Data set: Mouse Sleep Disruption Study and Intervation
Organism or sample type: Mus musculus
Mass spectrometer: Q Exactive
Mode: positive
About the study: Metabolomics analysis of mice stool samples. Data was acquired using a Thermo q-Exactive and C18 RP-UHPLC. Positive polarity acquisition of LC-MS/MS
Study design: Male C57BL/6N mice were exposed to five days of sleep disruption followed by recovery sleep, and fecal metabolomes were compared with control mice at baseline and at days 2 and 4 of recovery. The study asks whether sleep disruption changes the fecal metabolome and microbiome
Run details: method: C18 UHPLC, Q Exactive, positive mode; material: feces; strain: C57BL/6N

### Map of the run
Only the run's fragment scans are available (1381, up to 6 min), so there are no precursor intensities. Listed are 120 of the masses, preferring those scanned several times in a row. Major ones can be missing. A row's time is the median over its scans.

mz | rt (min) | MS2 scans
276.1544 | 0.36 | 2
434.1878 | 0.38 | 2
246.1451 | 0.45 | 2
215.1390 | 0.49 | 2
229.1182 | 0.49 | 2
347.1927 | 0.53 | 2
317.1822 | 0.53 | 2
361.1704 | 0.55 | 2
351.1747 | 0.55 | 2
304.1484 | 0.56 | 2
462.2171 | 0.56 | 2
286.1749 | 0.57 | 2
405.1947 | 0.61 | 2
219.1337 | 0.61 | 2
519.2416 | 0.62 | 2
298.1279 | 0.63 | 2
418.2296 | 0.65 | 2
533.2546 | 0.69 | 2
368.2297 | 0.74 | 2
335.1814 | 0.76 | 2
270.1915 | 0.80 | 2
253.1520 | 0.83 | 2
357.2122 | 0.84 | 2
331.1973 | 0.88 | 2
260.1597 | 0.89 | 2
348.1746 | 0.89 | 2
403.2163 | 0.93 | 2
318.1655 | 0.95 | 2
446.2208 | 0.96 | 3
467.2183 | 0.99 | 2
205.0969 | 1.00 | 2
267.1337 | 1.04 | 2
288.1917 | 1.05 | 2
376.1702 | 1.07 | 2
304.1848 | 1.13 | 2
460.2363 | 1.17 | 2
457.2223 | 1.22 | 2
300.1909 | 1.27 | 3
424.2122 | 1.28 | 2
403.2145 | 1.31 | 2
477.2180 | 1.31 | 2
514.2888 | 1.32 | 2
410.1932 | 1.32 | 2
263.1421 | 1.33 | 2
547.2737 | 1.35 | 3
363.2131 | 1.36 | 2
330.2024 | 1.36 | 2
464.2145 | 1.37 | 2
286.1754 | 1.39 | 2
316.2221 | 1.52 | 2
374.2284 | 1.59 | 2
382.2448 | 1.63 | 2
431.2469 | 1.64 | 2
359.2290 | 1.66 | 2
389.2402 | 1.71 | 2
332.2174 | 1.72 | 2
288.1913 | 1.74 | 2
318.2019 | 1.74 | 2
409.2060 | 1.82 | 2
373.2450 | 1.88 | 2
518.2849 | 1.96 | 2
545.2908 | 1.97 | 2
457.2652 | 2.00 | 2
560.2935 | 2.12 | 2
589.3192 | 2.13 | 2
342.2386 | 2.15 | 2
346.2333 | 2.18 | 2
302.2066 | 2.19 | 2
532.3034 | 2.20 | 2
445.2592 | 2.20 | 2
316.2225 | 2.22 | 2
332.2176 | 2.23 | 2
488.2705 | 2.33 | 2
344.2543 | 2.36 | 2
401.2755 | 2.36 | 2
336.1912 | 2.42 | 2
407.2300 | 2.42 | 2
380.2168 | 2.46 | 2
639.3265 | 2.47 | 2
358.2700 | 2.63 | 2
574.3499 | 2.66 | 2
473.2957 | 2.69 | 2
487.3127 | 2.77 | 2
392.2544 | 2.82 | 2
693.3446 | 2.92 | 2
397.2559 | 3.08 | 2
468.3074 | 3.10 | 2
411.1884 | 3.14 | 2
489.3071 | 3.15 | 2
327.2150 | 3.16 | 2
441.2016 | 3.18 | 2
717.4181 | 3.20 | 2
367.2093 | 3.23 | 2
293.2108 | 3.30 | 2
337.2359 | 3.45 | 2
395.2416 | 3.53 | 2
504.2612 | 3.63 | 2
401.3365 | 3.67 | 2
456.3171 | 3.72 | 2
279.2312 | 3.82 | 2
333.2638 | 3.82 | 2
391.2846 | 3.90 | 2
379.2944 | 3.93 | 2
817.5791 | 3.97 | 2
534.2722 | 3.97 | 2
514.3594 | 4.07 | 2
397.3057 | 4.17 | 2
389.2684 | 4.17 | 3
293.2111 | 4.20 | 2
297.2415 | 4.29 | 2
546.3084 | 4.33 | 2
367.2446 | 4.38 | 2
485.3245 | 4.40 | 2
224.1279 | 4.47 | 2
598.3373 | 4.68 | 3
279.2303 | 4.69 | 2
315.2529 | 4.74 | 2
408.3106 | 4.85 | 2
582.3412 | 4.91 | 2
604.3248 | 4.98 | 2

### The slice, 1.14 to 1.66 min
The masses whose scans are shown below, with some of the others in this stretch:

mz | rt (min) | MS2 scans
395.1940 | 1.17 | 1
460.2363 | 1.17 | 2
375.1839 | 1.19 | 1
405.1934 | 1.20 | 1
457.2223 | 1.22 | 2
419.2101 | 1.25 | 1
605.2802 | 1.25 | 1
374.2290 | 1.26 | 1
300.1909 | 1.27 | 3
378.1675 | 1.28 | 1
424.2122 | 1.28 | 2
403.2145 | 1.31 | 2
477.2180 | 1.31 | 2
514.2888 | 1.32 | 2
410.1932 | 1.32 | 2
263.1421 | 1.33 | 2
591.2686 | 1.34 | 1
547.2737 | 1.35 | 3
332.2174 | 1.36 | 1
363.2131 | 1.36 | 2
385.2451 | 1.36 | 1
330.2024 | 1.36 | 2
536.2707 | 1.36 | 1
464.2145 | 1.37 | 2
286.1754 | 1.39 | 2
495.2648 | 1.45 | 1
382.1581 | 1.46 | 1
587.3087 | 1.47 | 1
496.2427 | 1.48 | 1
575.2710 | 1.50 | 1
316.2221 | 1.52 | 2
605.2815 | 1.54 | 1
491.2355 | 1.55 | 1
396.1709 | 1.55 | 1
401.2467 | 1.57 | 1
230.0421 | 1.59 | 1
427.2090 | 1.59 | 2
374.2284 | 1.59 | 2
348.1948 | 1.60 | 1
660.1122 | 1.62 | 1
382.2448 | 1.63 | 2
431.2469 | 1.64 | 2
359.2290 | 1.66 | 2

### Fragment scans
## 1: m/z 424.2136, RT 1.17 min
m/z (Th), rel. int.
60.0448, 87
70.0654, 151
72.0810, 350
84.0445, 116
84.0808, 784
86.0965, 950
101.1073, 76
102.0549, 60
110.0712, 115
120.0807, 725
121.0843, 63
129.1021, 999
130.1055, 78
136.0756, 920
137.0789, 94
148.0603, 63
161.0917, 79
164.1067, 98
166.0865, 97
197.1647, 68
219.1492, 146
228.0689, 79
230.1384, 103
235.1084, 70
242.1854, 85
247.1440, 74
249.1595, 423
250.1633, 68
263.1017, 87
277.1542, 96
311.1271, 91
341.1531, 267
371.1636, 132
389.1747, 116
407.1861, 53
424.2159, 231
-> Small ions: 161.0917 C6H13N2O3+, 102.0549 C4H8NO2+, 101.1073 C5H13N2+, 86.0965 C5H12N+, 84.0808 C5H10N+, 84.0445 C4H6NO+, 72.0810 C4H10N+, 70.0654 C4H8N+, 60.0448 C2H6NO+. Commonly read as 86.0965 (leucine or isoleucine immonium), 84.0808 (lysine or pipecolate immonium), 70.0654 (proline immonium), though other structures fit. Formula: undetermined. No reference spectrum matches.

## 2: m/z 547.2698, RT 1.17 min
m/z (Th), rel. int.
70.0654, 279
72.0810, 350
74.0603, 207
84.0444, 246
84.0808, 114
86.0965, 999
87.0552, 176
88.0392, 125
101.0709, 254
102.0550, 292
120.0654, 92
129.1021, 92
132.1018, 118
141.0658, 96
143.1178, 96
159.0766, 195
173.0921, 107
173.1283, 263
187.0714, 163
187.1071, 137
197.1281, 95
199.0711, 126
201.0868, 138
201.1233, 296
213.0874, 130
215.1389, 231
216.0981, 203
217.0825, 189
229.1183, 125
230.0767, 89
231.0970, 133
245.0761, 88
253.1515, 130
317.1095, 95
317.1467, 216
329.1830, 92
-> Small ions: 141.0658 C6H9N2O2+, 102.0550 C4H8NO2+, 101.0709 C4H9N2O+, 88.0392 C3H6NO2+, 87.0552 C3H7N2O+, 86.0965 C5H12N+, 84.0808 C5H10N+, 84.0444 C4H6NO+, 74.0603 C3H8NO+, 72.0810 C4H10N+, 70.0654 C4H8N+. Commonly read as 86.0965 (leucine or isoleucine immonium), 84.0444 (glutamate or glutamine fragment), 70.0654 (proline immonium), though other structures fit. Candidate ion formulas, none certain: C21H43N2O14+, score 0.13. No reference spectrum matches.

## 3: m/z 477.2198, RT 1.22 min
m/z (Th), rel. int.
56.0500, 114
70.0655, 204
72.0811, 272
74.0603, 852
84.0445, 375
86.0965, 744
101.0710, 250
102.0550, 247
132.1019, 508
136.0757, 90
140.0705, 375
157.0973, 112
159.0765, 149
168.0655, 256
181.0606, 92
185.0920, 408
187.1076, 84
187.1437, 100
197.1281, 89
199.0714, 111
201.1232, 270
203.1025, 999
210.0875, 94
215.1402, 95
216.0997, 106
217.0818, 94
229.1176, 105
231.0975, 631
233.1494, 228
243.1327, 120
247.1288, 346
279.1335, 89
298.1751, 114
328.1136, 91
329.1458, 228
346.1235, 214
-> Ion C19H33N4O10+, likely [M+H]+ of C19H32N4O10; structure open. Estimated probability 0.79.
Fragment ions: m/z 346.1235 C13H20N3O8+; m/z 328.1136 C13H18N3O7+; m/z 298.1751 C14H24N3O4+; m/z 279.1335 C14H19N2O4+; m/z 247.1288 C10H19N2O5+; m/z 243.1327 C11H19N2O4+; m/z 233.1494 C10H21N2O4+; m/z 231.0975 C9H15N2O5+; m/z 229.1176 C10H17N2O4+; m/z 217.0818 C8H13N2O5+; m/z 215.1402 C10H19N2O3+; m/z 210.0875 C9H12N3O3+; m/z 203.1025 C8H15N2O4+; m/z 201.1232 C9H17N2O3+; m/z 199.0714 C8H11N2O4+; m/z 197.1281 C10H17N2O2+; m/z 187.1437 C9H19N2O2+; m/z 187.1076 C8H15N2O3+; m/z 185.0920 C8H13N2O3+; m/z 181.0606 C8H9N2O3+; m/z 168.0655 C8H10NO3+; m/z 159.0765 C6H11N2O3+; m/z 157.0973 C7H13N2O2+; m/z 140.0705 C7H10NO2+; m/z 132.1019 C6H14NO2+; m/z 102.0550 C4H8NO2+; m/z 101.0710 C4H9N2O+; m/z 86.0965 C5H12N+; m/z 84.0445 C4H6NO+; m/z 74.0603 C3H8NO+; m/z 72.0811 C4H10N+; m/z 70.0655 C4H8N+; m/z 56.0500 C3H6N+

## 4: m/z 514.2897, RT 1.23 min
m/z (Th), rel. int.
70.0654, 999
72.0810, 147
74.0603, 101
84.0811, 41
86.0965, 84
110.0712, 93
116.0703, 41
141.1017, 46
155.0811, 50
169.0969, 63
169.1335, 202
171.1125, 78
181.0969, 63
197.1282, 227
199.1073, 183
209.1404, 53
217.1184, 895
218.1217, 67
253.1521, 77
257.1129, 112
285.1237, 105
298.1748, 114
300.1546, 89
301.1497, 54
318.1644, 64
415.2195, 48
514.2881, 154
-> Ion formula probably C23H40N5O8+. This scan alone may not settle the call. Estimated probability 0.71.
Ranked candidates for C23H39N5O8 [M+H]+: CC(C)C(N)C(=O)N1CCCC1C(=O)NC(C(=O)N1CCCC1C(=O)NC(C(=O)O)C(C)O)C(C)O (in silico) 12%; other 88%
Fragment ions: m/z 514.2881 C23H40N5O8+ (precursor); m/z 415.2195 C18H31N4O7+ (loss of C5H9NO); m/z 318.1644 C13H24N3O6+; m/z 301.1497 C12H21N4O5+; m/z 300.1546 C13H22N3O5+; m/z 298.1748 C14H24N3O4+; m/z 257.1129 C11H17N2O5+; m/z 217.1184 C9H17N2O4+; m/z 209.1404 C10H17N4O+; m/z 199.1073 C9H15N2O3+; m/z 197.1282 C10H17N2O2+; m/z 181.0969 C9H13N2O2+; m/z 171.1125 C8H15N2O2+; m/z 169.1335 C9H17N2O+; m/z 169.0969 C8H13N2O2+; m/z 155.0811 C7H11N2O2+; m/z 141.1017 C7H13N2O+; m/z 116.0703 C5H10NO2+; m/z 110.0712 C5H8N3+; m/z 86.0965 C5H12N+; m/z 84.0811 C5H10N+; m/z 74.0603 C3H8NO+; m/z 72.0810 C4H10N+; m/z 70.0654 C4H8N+

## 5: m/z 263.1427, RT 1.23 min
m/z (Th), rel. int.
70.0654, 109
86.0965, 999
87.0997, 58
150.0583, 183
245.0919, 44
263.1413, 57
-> [M+H]+ of C11H22N2O3S; probably Leu-met, CSCCC(NC(=O)C(N)CC(C)C)C(=O)O or a near isomer. Estimated probability 0.74. Likely class: Carboxylic acids and derivatives.
Ranked candidates for C11H22N2O3S [M+H]+: Leu-met, CSCCC(NC(=O)C(N)CC(C)C)C(=O)O 39%; H-Ile-Met-OH, CCC(C)C(N)C(=O)NC(CCSC)C(=O)O 6%; other 55%
Fragment ions: m/z 263.1413 C11H23N2O3S+ (precursor); m/z 150.0583 C5H12NO2S+; m/z 86.0965 C5H12N+; m/z 70.0654 C4H8N+

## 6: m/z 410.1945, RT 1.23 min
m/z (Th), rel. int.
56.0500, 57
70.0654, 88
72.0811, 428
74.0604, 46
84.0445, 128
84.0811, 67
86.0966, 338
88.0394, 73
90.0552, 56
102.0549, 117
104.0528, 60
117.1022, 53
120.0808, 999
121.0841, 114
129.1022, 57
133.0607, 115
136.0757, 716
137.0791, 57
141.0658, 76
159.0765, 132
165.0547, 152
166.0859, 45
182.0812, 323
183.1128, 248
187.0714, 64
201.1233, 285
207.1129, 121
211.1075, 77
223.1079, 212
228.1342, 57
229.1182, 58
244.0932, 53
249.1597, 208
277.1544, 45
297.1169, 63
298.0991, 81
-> Small ions: 141.0658 C6H9N2O2+, 117.1022 C5H13N2O+, 102.0549 C4H8NO2+, 90.0552 C3H8NO2+, 88.0394 C3H6NO2+, 86.0966 C5H12N+, 84.0811 C5H10N+, 84.0445 C4H6NO+, 72.0811 C4H10N+, 70.0654 C4H8N+, 56.0500 C3H6N+. Commonly read as 86.0966 (leucine or isoleucine immonium), though other structures fit. Formula: undetermined. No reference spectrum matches.

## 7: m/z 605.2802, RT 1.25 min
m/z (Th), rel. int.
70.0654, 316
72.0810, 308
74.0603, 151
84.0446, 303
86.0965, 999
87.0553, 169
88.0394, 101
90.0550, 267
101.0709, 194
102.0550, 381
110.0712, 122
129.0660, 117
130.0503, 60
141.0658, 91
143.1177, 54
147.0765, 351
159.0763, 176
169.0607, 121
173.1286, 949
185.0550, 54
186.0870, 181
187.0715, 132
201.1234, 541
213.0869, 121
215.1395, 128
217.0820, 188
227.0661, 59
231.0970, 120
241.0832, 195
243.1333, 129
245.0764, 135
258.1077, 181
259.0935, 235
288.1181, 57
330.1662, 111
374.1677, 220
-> Ion C24H41N6O12+, likely [M+H]+ of C24H40N6O12; structure open. This scan alone may not settle the call. Estimated probability 0.80.
Fragment ions: m/z 330.1662 C14H24N3O6+; m/z 288.1181 C11H18N3O6+; m/z 258.1077 C10H16N3O5+; m/z 245.0764 C9H13N2O6+; m/z 243.1333 C11H19N2O4+; m/z 231.0970 C9H15N2O5+; m/z 215.1395 C10H19N2O3+; m/z 201.1234 C9H17N2O3+; m/z 186.0870 C7H12N3O3+; m/z 185.0550 C7H9N2O4+; m/z 173.1286 C8H17N2O2+; m/z 169.0607 C7H9N2O3+; m/z 159.0763 C6H11N2O3+; m/z 147.0765 C5H11N2O3+; m/z 143.1177 C7H15N2O+; m/z 141.0658 C6H9N2O2+; m/z 130.0503 C5H8NO3+; m/z 129.0660 C5H9N2O2+; m/z 110.0712 C5H8N3+; m/z 102.0550 C4H8NO2+; m/z 101.0709 C4H9N2O+; m/z 90.0550 C3H8NO2+; m/z 88.0394 C3H6NO2+; m/z 87.0553 C3H7N2O+; m/z 86.0965 C5H12N+; m/z 84.0446 C4H6NO+; m/z 74.0603 C3H8NO+; m/z 72.0810 C4H10N+; m/z 70.0654 C4H8N+

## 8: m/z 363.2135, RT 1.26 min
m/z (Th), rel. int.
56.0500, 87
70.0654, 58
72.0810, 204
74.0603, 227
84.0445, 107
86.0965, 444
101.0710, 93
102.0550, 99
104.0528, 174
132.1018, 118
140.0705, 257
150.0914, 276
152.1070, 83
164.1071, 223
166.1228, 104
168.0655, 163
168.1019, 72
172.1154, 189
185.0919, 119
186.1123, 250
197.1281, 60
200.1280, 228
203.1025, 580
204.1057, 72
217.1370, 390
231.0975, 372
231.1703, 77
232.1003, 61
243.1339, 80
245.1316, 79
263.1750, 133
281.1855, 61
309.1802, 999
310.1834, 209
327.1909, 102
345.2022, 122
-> Ion C16H31N2O7+, likely [M+H]+ of C16H30N2O7; structure open. Estimated probability 0.76.
Fragment ions: m/z 345.2022 C16H29N2O6+ (loss of H2O); m/z 327.1909 C16H27N2O5+ (loss of 2 H2O); m/z 309.1802 C16H25N2O4+ (loss of 3 H2O); m/z 281.1855 C15H25N2O3+; m/z 263.1750 C15H23N2O2+; m/z 243.1339 C11H19N2O4+; m/z 231.1703 C11H23N2O3+; m/z 231.0975 C9H15N2O5+; m/z 203.1025 C8H15N2O4+; m/z 200.1280 C10H18NO3+; m/z 197.1281 C10H17N2O2+; m/z 186.1123 C9H16NO3+; m/z 185.0919 C8H13N2O3+; m/z 168.1019 C9H14NO2+; m/z 168.0655 C8H10NO3+; m/z 166.1228 C10H16NO+; m/z 164.1071 C10H14NO+; m/z 152.1070 C9H14NO+; m/z 150.0914 C9H12NO+; m/z 140.0705 C7H10NO2+; m/z 132.1018 C6H14NO2+; m/z 102.0550 C4H8NO2+; m/z 101.0710 C4H9N2O+; m/z 86.0965 C5H12N+; m/z 84.0445 C4H6NO+; m/z 74.0603 C3H8NO+; m/z 72.0810 C4H10N+; m/z 70.0654 C4H8N+; m/z 56.0500 C3H6N+

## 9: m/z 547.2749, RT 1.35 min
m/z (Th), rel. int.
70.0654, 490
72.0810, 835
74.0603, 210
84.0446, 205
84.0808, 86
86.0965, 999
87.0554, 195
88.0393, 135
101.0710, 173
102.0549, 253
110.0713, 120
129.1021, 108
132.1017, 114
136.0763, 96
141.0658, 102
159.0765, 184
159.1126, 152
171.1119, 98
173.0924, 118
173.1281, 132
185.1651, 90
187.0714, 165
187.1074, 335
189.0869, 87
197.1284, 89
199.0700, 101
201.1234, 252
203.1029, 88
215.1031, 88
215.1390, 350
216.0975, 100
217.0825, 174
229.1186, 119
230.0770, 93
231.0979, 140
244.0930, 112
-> Small ions: 141.0658 C6H9N2O2+, 102.0549 C4H8NO2+, 101.0710 C4H9N2O+, 88.0393 C3H6NO2+, 87.0554 C3H7N2O+, 86.0965 C5H12N+, 84.0808 C5H10N+, 84.0446 C4H6NO+, 74.0603 C3H8NO+, 72.0810 C4H10N+, 70.0654 C4H8N+. Commonly read as 86.0965 (leucine or isoleucine immonium), 84.0446 (glutamate or glutamine fragment), 70.0654 (proline immonium), though other structures fit. Formula: undetermined. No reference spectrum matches.

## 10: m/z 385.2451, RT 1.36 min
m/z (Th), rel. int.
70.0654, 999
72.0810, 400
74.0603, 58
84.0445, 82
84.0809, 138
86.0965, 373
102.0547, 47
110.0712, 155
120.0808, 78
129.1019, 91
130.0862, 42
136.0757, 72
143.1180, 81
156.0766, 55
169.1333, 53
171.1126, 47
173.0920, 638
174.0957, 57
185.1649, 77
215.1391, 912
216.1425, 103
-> Ion C18H33N4O5+, likely [M+H]+ of C18H32N4O5; structure open. Estimated probability 0.82.
Fragment ions: m/z 215.1391 C10H19N2O3+; m/z 185.1649 C10H21N2O+; m/z 173.0920 C7H13N2O3+; m/z 171.1126 C8H15N2O2+; m/z 169.1333 C9H17N2O+; m/z 156.0766 C6H10N3O2+; m/z 143.1180 C7H15N2O+; m/z 130.0862 C6H12NO2+; m/z 110.0712 C5H8N3+; m/z 102.0547 C4H8NO2+; m/z 86.0965 C5H12N+; m/z 84.0809 C5H10N+; m/z 84.0445 C4H6NO+; m/z 74.0603 C3H8NO+; m/z 72.0810 C4H10N+; m/z 70.0654 C4H8N+

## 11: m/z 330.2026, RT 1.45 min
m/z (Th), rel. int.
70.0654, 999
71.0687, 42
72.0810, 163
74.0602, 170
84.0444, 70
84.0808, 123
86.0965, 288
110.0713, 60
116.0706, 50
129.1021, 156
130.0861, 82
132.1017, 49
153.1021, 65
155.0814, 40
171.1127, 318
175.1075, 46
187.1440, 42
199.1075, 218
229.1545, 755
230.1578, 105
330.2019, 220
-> Ion C15H28N3O5+, likely [M+H]+ of C15H27N3O5; structure open. Estimated probability 0.97. Likely class: Carboxylic acids and derivatives.
Ranked candidates for C15H27N3O5 [M+H]+: Thr-Ile-Pro, CCC(C)C(NC(=O)C(N)C(C)O)C(=O)N1CCCC1C(=O)O 18%; Thr-Pro-Ile, CCC(C)C(NC(=O)C1CCCN1C(=O)C(N)C(C)O)C(=O)O 4%; other 78%
Fragment ions: m/z 330.2019 C15H28N3O5+ (precursor); m/z 229.1545 C11H21N2O3+; m/z 199.1075 C9H15N2O3+; m/z 187.1440 C9H19N2O2+; m/z 175.1075 C7H15N2O3+; m/z 171.1127 C8H15N2O2+; m/z 155.0814 C7H11N2O2+; m/z 153.1021 C8H13N2O+; m/z 132.1017 C6H14NO2+; m/z 130.0861 C6H12NO2+; m/z 116.0706 C5H10NO2+; m/z 110.0713 C5H8N3+; m/z 86.0965 C5H12N+; m/z 84.0808 C5H10N+; m/z 84.0444 C4H6NO+; m/z 74.0602 C3H8NO+; m/z 72.0810 C4H10N+; m/z 70.0654 C4H8N+

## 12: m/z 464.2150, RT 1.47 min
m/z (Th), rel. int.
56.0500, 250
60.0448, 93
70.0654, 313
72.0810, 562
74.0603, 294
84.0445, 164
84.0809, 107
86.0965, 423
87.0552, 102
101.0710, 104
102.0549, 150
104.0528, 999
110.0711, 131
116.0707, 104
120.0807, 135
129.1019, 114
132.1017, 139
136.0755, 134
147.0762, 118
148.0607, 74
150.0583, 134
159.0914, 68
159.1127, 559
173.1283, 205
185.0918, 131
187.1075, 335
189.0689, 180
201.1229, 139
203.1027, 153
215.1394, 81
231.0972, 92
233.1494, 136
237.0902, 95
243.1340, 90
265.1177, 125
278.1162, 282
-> Small ions: 159.0914 C10H11N2+, 147.0762 C5H11N2O3+, 116.0707 C5H10NO2+, 102.0549 C4H8NO2+, 101.0710 C4H9N2O+, 87.0552 C3H7N2O+, 86.0965 C5H12N+, 84.0809 C5H10N+, 84.0445 C4H6NO+, 74.0603 C3H8NO+, 72.0810 C4H10N+, 70.0654 C4H8N+, 60.0448 C2H6NO+, 56.0500 C3H6N+. Commonly read as 86.0965 (leucine or isoleucine immonium), 84.0445 (glutamate or glutamine fragment), 70.0654 (proline immonium), though other structures fit. Formula: undetermined. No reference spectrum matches.

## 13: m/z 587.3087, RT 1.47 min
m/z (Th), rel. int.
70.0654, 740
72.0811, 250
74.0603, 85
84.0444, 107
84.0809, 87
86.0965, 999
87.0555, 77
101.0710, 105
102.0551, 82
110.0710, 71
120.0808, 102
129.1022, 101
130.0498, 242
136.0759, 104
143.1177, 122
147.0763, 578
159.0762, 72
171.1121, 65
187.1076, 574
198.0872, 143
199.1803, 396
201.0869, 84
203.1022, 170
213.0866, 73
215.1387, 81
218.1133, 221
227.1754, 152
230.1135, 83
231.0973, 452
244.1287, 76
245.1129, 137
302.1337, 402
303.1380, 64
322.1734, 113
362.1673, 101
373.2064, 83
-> Small ions: 159.0762 C6H11N2O3+, 147.0763 C5H11N2O3+, 130.0498 C5H8NO3+, 110.0710 C5H8N3+, 102.0551 C4H8NO2+, 101.0710 C4H9N2O+, 87.0555 C3H7N2O+, 86.0965 C5H12N+, 84.0809 C5H10N+, 84.0444 C4H6NO+, 74.0603 C3H8NO+, 72.0811 C4H10N+, 70.0654 C4H8N+. Commonly read as 86.0965 (leucine or isoleucine immonium), 70.0654 (proline immonium), though other structures fit. Formula: undetermined. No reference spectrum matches.

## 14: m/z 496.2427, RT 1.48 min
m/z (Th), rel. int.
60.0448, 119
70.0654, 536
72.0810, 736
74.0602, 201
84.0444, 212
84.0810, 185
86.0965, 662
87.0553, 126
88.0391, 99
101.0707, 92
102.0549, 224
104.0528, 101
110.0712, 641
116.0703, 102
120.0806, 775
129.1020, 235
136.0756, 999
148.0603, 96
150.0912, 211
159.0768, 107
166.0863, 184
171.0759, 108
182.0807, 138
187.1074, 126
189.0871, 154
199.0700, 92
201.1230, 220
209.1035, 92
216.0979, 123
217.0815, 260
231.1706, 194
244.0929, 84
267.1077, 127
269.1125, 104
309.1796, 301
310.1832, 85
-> Ion formula probably C19H38N5O8S+. This ion alone may not settle the call. Estimated probability 0.54.
Fragment ions: m/z 309.1796 C16H25N2O4+; m/z 269.1125 C12H17N2O5+; m/z 244.0929 C9H14N3O5+; m/z 231.1706 C11H23N2O3+; m/z 217.0815 C8H13N2O5+; m/z 216.0979 C8H14N3O4+; m/z 209.1035 C9H13N4O2+; m/z 201.1230 C9H17N2O3+; m/z 189.0871 C7H13N2O4+; m/z 187.1074 C8H15N2O3+; m/z 182.0807 C9H12NO3+; m/z 171.0759 C7H11N2O3+; m/z 166.0863 C9H12NO2+; m/z 159.0768 C6H11N2O3+; m/z 150.0912 C9H12NO+; m/z 148.0603 C5H10NO4+; m/z 116.0703 C5H10NO2+; m/z 110.0712 C5H8N3+; m/z 104.0528 C4H10NS+; m/z 102.0549 C4H8NO2+; m/z 101.0707 C4H9N2O+; m/z 88.0391 C3H6NO2+; m/z 87.0553 C3H7N2O+; m/z 86.0965 C5H12N+; m/z 84.0810 C5H10N+; m/z 84.0444 C4H6NO+; m/z 74.0602 C3H8NO+; m/z 72.0810 C4H10N+; m/z 70.0654 C4H8N+; m/z 60.0448 C2H6NO+

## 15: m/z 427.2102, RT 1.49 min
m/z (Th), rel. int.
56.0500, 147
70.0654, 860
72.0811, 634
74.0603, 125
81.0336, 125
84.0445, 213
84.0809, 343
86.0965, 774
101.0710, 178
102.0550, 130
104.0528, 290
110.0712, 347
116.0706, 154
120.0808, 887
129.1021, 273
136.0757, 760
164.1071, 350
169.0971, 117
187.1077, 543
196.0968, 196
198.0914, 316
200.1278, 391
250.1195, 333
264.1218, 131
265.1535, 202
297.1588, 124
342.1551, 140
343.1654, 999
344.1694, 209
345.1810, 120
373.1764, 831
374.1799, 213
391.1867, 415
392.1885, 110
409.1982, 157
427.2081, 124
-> Small ions: 164.1071 C10H14NO+, 116.0706 C5H10NO2+, 102.0550 C4H8NO2+, 101.0710 C4H9N2O+, 86.0965 C5H12N+, 84.0809 C5H10N+, 84.0445 C4H6NO+, 81.0336 C5H5O+, 74.0603 C3H8NO+, 72.0811 C4H10N+, 70.0654 C4H8N+, 56.0500 C3H6N+. Commonly read as 86.0965 (leucine or isoleucine immonium), 84.0809 (lysine or pipecolate immonium), 84.0445 (glutamate or glutamine fragment), though other structures fit. Formula: undetermined. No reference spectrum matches.

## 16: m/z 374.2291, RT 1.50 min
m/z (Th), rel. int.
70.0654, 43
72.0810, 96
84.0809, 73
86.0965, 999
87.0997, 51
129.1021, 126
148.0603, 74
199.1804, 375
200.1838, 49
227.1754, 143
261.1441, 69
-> [M+H]+ of C17H31N3O6; a weak lead is Ile-Ile-Glu, CCC(C)C(N)C(=O)NC(C(=O)NC(CCC(=O)O)C(=O)O)C(C)CC or something close to it. Estimated probability 0.51.
Ranked candidates for C17H31N3O6 [M+H]+: Ile-Ile-Glu, CCC(C)C(N)C(=O)NC(C(=O)NC(CCC(=O)O)C(=O)O)C(C)CC 16%; Leu-Leu-Glu, CC(C)CC(N)C(=O)NC(CC(C)C)C(=O)NC(CCC(=O)O)C(=O)O 10%; Ile-Leu-Glu, CCC(C)C(N)C(=O)NC(CC(C)C)C(=O)NC(CCC(=O)O)C(=O)O 7%; Leu-Ile-Glu, CCC(C)C(NC(=O)C(N)CC(C)C)C(=O)NC(CCC(=O)O)C(=O)O 5%; other 62%
Fragment ions: m/z 261.1441 C11H21N2O5+; m/z 227.1754 C12H23N2O2+; m/z 199.1804 C11H23N2O+; m/z 148.0603 C5H10NO4+; m/z 86.0965 C5H12N+; m/z 84.0809 C5H10N+; m/z 72.0810 C4H10N+; m/z 70.0654 C4H8N+

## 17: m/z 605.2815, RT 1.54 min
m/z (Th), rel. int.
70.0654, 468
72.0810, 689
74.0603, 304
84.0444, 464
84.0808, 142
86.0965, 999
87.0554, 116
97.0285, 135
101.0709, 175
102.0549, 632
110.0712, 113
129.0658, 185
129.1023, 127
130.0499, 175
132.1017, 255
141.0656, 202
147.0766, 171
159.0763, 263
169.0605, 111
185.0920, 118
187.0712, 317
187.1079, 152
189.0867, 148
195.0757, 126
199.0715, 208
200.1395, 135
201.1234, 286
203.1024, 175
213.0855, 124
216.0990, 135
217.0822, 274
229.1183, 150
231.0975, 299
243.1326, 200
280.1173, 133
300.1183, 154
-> Small ions: 169.0605 C7H9N2O3+, 159.0763 C6H11N2O3+, 141.0656 C6H9N2O2+, 130.0499 C5H8NO3+, 129.0658 C5H9N2O2+, 102.0549 C4H8NO2+, 101.0709 C4H9N2O+, 87.0554 C3H7N2O+, 86.0965 C5H12N+, 84.0808 C5H10N+, 84.0444 C4H6NO+, 74.0603 C3H8NO+, 72.0810 C4H10N+, 70.0654 C4H8N+. Commonly read as 86.0965 (leucine or isoleucine immonium), 84.0444 (glutamate or glutamine fragment), 70.0654 (proline immonium), though other structures fit. Candidate ion formulas, none certain: C35H39F2N2O5+, score 0.49. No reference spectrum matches.

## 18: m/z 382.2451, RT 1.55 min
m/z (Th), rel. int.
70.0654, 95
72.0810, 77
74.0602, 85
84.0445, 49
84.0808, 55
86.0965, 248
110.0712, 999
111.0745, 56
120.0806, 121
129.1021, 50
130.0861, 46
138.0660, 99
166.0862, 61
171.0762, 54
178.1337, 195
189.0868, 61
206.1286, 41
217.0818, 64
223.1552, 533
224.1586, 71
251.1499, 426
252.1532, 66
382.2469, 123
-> [M+H]+ of C18H31N5O4; a weak lead is CCC(C)C(NC(=O)C(Cc1cnc[nH]1)NC(=O)C(N)CC(C)C)C(=O)O or something close to it. Estimated probability 0.52. Likely class: Polypeptides.
Fragment ions: m/z 382.2469 C18H32N5O4+ (precursor); m/z 251.1499 C12H19N4O2+; m/z 223.1552 C11H19N4O+; m/z 206.1286 C11H16N3O+; m/z 189.0868 C7H13N2O4+; m/z 178.1337 C10H16N3+; m/z 171.0762 C7H11N2O3+; m/z 166.0862 C9H12NO2+; m/z 138.0660 C6H8N3O+; m/z 130.0861 C6H12NO2+; m/z 110.0712 C5H8N3+; m/z 86.0965 C5H12N+; m/z 84.0808 C5H10N+; m/z 84.0445 C4H6NO+; m/z 74.0602 C3H8NO+; m/z 72.0810 C4H10N+; m/z 70.0654 C4H8N+

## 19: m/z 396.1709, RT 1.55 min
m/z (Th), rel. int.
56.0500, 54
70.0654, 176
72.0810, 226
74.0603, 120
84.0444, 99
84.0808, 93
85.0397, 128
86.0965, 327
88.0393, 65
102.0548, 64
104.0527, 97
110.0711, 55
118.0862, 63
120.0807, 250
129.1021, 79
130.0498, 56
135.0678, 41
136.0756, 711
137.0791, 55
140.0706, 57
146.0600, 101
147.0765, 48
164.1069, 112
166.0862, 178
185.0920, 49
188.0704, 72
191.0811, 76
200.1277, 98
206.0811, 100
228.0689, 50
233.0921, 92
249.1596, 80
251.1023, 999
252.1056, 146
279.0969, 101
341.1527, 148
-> Small ions: 130.0498 C5H8NO3+, 118.0862 C5H12NO2+, 102.0548 C4H8NO2+, 88.0393 C3H6NO2+, 86.0965 C5H12N+, 85.0397 C3H5N2O+, 84.0808 C5H10N+, 84.0444 C4H6NO+, 74.0603 C3H8NO+, 72.0810 C4H10N+, 70.0654 C4H8N+, 56.0500 C3H6N+. Commonly read as 86.0965 (leucine or isoleucine immonium), 70.0654 (proline immonium), though other structures fit. Formula: undetermined. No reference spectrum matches.

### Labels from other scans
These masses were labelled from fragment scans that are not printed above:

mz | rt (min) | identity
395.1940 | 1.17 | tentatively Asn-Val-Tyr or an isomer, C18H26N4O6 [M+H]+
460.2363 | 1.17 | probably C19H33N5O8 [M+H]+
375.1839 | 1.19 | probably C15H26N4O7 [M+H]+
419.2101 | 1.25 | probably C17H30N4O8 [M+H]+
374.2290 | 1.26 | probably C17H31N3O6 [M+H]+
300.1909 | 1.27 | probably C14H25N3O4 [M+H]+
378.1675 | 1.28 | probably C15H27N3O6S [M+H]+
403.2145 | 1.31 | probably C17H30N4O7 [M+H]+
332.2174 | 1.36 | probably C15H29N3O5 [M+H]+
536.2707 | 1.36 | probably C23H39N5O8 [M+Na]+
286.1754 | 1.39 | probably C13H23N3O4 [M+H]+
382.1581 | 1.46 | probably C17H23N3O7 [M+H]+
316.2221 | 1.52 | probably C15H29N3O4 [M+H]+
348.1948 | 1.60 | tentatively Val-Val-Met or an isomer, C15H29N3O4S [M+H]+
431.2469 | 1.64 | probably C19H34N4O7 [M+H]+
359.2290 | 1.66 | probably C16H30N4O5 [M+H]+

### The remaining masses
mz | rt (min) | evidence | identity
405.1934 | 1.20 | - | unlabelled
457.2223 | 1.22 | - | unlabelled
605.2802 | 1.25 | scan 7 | probably C24H40N6O12 [M+H]+
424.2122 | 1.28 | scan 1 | unlabelled
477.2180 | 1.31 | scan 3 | probably C19H32N4O10 [M+H]+
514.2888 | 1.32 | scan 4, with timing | probably [M+H]+ of the molecule that gives 536.2707 (C23H39N5O8)
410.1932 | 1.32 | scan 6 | unlabelled
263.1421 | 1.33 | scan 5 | likely Leu-met or an isomer, C11H22N2O3S [M+H]+
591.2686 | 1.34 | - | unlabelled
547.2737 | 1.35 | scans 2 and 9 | unlabelled
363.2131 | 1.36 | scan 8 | probably C16H30N2O7 [M+H]+
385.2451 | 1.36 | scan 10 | probably C18H32N4O5 [M+H]+
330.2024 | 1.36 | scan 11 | probably C15H27N3O5 [M+H]+
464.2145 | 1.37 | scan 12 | unlabelled
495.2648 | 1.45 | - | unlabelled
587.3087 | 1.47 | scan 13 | unlabelled
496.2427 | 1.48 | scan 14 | tentatively C19H38N5O8S+
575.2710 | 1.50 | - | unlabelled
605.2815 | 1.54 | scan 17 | unlabelled
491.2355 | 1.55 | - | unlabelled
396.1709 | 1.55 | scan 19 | unlabelled
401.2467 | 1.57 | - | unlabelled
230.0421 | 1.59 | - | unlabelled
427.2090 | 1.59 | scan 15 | unlabelled
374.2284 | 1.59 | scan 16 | tentatively Ile-Ile-Glu or an isomer, C17H31N3O6 [M+H]+
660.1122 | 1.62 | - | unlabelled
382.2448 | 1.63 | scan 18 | tentatively CCC(C)C(NC(=O)C(Cc1cnc[nH]1)NC(=O)C(N)CC(C)C)C(=O)O or an isomer, C18H31N5O4 [M+H]+

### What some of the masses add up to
- At 1.36 min, 2 masses probably come from one molecule, C23H39N5O8: 536.2707 [M+Na]+ and 514.2888 [M+H]+.